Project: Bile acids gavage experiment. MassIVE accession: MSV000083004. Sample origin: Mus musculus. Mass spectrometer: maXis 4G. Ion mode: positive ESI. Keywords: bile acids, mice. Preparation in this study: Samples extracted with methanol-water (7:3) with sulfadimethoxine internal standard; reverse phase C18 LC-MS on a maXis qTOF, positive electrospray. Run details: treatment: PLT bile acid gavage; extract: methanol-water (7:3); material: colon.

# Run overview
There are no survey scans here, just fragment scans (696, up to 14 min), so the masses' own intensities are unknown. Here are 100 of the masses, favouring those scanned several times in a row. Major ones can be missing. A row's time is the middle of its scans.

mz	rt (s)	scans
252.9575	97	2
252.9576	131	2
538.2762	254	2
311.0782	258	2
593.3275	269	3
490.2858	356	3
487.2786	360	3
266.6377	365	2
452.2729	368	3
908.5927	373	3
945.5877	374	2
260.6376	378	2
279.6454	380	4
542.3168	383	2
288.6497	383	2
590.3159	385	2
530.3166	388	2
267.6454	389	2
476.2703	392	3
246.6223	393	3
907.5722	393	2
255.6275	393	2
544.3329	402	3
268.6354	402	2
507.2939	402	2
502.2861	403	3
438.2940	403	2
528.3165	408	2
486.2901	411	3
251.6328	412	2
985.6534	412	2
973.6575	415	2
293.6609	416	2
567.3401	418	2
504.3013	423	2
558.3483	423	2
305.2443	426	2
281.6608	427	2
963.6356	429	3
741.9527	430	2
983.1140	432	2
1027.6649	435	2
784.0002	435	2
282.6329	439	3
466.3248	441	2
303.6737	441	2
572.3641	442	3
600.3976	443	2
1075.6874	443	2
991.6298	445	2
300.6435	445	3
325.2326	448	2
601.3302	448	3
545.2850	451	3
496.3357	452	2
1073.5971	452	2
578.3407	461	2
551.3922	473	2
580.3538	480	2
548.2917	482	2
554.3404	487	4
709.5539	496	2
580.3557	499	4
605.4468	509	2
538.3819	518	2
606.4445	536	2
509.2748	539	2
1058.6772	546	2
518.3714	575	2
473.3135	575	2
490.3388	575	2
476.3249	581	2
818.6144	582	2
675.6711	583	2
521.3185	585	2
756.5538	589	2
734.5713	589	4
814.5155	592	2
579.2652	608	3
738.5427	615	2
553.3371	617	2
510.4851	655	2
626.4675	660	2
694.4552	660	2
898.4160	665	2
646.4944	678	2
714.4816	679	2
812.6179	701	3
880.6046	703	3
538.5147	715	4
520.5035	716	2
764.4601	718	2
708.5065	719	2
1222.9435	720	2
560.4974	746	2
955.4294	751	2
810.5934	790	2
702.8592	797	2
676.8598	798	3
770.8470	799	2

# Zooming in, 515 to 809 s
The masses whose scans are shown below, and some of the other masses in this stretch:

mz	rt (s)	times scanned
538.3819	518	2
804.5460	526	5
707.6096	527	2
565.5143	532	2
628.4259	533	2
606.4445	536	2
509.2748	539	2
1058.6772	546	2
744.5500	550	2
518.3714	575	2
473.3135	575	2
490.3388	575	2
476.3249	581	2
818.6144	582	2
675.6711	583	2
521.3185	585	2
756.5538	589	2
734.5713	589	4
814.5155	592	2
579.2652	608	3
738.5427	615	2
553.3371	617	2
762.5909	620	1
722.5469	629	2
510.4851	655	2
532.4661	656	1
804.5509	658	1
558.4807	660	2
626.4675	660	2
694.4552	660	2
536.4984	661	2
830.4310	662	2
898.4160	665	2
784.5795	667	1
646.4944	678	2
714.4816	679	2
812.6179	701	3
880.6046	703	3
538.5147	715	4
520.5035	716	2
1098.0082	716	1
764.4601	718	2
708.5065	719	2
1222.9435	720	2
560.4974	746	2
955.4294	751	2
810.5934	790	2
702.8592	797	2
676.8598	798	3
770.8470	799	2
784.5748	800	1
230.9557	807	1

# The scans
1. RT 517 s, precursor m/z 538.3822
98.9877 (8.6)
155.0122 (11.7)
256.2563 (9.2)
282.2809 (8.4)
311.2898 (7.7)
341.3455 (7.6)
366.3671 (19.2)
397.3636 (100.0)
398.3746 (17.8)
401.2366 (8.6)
Tentative composition C27H57NO7P+.

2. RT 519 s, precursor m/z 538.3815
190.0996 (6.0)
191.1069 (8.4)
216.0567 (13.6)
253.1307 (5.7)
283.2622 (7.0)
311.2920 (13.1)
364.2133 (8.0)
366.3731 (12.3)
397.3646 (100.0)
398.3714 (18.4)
Tentative composition C27H57NO7P+.

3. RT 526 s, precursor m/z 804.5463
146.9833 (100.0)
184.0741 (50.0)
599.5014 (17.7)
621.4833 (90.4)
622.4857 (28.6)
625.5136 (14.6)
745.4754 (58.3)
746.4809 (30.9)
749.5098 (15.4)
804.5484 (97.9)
Ion formula C44H80NNaO8P+; adduct and structure open.

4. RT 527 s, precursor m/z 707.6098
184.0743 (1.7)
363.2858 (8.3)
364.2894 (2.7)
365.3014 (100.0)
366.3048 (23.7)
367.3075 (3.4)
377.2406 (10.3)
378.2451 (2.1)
Ion formula C42H84NaO6+; adduct and structure open.

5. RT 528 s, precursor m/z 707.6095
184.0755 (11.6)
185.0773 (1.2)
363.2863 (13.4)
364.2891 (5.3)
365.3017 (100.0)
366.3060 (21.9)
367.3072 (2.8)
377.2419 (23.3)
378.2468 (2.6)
Ion formula C42H84NaO6+; adduct and structure open. Estimated probability 0.98.
Fragment ions:
- 363.2863: C21H40NaO3+
- 365.3017: C21H42NaO3+

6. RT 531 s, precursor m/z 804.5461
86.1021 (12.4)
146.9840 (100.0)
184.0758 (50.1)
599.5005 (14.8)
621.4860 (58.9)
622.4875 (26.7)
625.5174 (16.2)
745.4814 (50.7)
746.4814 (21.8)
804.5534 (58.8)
Likely formula C44H80NO8P ([M+Na]+, ion C44H80NNaO8P+). Estimated probability 0.81.
Fragment ions:
- 146.9840: C4H4O4P+
- 599.5005: C37H68NaO4+
- 745.4814: C41H71NaO8P+ (loss of C3H9N)
- 804.5534: precursor

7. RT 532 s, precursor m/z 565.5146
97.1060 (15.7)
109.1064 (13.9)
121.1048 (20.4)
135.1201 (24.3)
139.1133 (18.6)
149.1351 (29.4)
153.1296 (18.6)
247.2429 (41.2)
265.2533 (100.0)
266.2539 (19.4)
Ion formula C36H69O4+; adduct and structure open. A better scan would help confirm this. Some main peaks are unassigned, so the spectrum may be mixed.

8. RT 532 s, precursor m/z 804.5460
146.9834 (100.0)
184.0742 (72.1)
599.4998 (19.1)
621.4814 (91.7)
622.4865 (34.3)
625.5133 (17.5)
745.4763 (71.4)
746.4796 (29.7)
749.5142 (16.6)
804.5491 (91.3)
Likely formula C44H80NO8P ([M+Na]+, ion C44H80NNaO8P+). Estimated probability 0.82.
Fragment ions:
- 146.9834: C4H4O4P+
- 599.4998: C37H68NaO4+
- 745.4763: C41H71NaO8P+ (loss of C3H9N)
- 749.5142: C43H74O8P+
- 804.5491: precursor

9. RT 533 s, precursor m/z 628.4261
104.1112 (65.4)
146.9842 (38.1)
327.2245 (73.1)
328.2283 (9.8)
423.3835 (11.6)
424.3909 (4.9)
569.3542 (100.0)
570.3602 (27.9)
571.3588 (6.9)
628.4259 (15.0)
Ion formula C32H64NNaO7P+; adduct and structure open.

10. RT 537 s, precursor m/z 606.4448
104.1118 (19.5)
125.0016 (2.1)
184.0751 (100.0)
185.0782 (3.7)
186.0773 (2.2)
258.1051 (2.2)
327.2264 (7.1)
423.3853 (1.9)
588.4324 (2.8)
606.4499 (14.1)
Probably LPC 24:1 or its isomer PC O-24:1, C32H64NO7P, as [M+H]+. A better scan would help confirm this. Estimated probability 0.71.

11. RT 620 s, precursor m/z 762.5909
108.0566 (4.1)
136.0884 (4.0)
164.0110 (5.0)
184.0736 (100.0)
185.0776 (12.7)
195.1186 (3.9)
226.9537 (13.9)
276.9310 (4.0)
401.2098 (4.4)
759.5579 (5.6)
phosphatidylcholine; PC 34:0; C42H84NO8P; [M+H]+.
Fragment ions:
- 164.0110: C4H7NO4P+
- 401.2098: C20H34O6P+

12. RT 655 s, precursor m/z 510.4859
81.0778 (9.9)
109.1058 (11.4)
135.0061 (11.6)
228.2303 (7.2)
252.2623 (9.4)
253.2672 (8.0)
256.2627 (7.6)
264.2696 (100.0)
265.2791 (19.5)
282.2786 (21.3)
ceramide; Cer 18:1;O2/14:0; C32H63NO3; [M+H]+. Double-bond positions are not determined.
Fragment ions:
- 264.2696: C18H34N+
- 282.2786: C18H36NO+

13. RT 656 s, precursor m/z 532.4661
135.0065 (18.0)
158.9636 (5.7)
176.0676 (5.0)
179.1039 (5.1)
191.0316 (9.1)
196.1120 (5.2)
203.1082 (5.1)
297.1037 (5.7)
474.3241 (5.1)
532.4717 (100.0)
Appears at about the same time as scan 12, and the two masses fit one molecule, C32H63NO3, as [M+H]+ there and [M+Na]+ here. So this ion is probably C32H63NNaO3+.

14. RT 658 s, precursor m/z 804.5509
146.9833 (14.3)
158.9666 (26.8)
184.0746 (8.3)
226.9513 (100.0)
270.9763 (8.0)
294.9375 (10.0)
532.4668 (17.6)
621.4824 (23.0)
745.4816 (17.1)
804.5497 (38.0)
Tentative composition C46H79NO8P+. A better scan would help confirm this. Some main peaks are unassigned, so the spectrum may be mixed.

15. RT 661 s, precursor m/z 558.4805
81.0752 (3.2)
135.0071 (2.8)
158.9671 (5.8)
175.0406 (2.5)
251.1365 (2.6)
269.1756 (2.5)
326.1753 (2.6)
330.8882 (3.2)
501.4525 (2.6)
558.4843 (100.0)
Tentative composition C34H65NNaO3+. Another ion of the same compound would help confirm this.

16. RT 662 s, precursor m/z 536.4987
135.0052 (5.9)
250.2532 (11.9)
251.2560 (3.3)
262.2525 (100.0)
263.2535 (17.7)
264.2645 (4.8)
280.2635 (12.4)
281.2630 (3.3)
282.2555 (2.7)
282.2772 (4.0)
Probably Cer 34:2;O2, C34H65NO3, as [M+H]+. A better scan would help confirm this. Estimated probability 0.71.
Fragment ions:
- 250.2532: C17H32N+
- 262.2525: C18H32N+
- 280.2635: C18H34NO+

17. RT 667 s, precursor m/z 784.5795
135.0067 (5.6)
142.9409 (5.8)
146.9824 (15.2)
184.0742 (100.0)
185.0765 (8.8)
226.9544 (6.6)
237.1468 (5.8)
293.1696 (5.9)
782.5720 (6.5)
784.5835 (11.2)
Likely formula C44H82NO8P ([M+H]+, ion C44H83NO8P+). Estimated probability 0.98.

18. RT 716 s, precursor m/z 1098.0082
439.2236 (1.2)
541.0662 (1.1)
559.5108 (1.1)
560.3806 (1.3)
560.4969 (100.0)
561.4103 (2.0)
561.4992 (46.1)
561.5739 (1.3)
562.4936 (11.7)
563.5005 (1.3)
Tentative composition C68H134N2NaO6+. Another ion of the same compound would help confirm this. Some main peaks are unassigned, so the spectrum may be mixed.

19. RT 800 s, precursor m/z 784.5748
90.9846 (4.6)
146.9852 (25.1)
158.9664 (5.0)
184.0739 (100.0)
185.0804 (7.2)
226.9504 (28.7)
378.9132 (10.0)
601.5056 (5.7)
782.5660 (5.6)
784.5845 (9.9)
Tentative composition C42H84NNaO8P+. Estimated probability 0.66.
Fragment ions:
- 146.9852: C4H4O4P+
- 185.0804: C9H13O4+
- 784.5845: precursor

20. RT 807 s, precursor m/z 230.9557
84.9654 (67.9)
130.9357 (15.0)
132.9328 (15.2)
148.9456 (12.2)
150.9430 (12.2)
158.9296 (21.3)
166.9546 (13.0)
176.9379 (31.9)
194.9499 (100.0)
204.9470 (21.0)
Likely inorganic or metal-containing ion. Estimated probability 0.65.

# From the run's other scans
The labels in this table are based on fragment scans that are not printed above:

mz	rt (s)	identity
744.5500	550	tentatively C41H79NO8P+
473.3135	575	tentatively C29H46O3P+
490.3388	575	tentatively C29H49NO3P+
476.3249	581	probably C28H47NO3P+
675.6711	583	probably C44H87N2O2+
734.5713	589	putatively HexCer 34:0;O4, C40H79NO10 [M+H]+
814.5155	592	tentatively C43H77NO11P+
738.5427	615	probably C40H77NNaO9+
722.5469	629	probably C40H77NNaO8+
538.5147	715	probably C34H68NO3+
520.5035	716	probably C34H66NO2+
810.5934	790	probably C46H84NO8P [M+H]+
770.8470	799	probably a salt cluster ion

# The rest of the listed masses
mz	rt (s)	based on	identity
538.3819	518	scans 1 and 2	tentatively C27H57NO7P+
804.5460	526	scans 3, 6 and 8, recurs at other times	probably C44H80NO8P [M+Na]+ (perhaps background, or a peak's tail)
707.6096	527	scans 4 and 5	probably C42H84NaO6+
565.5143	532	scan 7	probably C36H69O4+ (the spectrum may be mixed)
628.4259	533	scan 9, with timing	probably [M+Na]+ of the molecule that gives 606.4445 (likely LPC 24:1 or its isomer PC O-24:1)
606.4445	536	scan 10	likely LPC 24:1 or its isomer PC O-24:1, C32H64NO7P [M+H]+
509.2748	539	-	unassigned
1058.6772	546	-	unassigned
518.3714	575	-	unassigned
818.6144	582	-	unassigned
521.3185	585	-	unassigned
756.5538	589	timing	probably [M+Na]+ of the molecule that gives 734.5713 (putatively HexCer 34:0;O4)
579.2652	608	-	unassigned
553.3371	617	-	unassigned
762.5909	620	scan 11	PC 34:0, C42H84NO8P [M+H]+
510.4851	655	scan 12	Cer 18:1;O2/14:0, C32H63NO3 [M+H]+
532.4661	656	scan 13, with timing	probably [M+Na]+ of the molecule that gives 510.4851 (Cer 18:1;O2/14:0)
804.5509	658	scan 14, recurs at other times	tentatively C46H79NO8P+ (the spectrum may be mixed) (perhaps background, or a peak's tail)
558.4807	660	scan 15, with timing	probably [M+Na]+ of the molecule that gives 536.4984 (likely Cer 34:2;O2)
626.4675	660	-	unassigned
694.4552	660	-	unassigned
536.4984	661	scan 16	likely Cer 34:2;O2, C34H65NO3 [M+H]+
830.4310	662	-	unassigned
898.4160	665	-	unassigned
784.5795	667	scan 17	probably C44H82NO8P [M+H]+
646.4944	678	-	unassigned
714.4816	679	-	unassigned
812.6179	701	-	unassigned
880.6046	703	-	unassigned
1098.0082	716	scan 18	tentatively C68H134N2NaO6+ (the spectrum may be mixed)
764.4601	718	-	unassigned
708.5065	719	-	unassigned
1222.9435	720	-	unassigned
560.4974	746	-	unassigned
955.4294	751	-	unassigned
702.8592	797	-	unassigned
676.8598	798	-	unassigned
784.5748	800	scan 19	tentatively C42H84NNaO8P+
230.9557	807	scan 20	probably an inorganic or metal-containing ion

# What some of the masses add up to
- At 536 s, 2 masses probably come from one molecule, likely LPC 24:1 or its isomer PC O-24:1 (C32H64NO7P): 606.4445 [M+H]+ and 628.4259 [M+Na]+.
- At 589 s, 2 masses probably come from one molecule, putatively HexCer 34:0;O4 (C40H79NO10): 734.5713 [M+H]+ and 756.5538 [M+Na]+.
- At 655 s, 2 masses probably come from one molecule, Cer 18:1;O2/14:0 (C32H63NO3): 510.4851 [M+H]+ and 532.4661 [M+Na]+.
- At 661 s, 2 masses probably come from one molecule, likely Cer 34:2;O2 (C34H65NO3): 536.4984 [M+H]+ and 558.4807 [M+Na]+.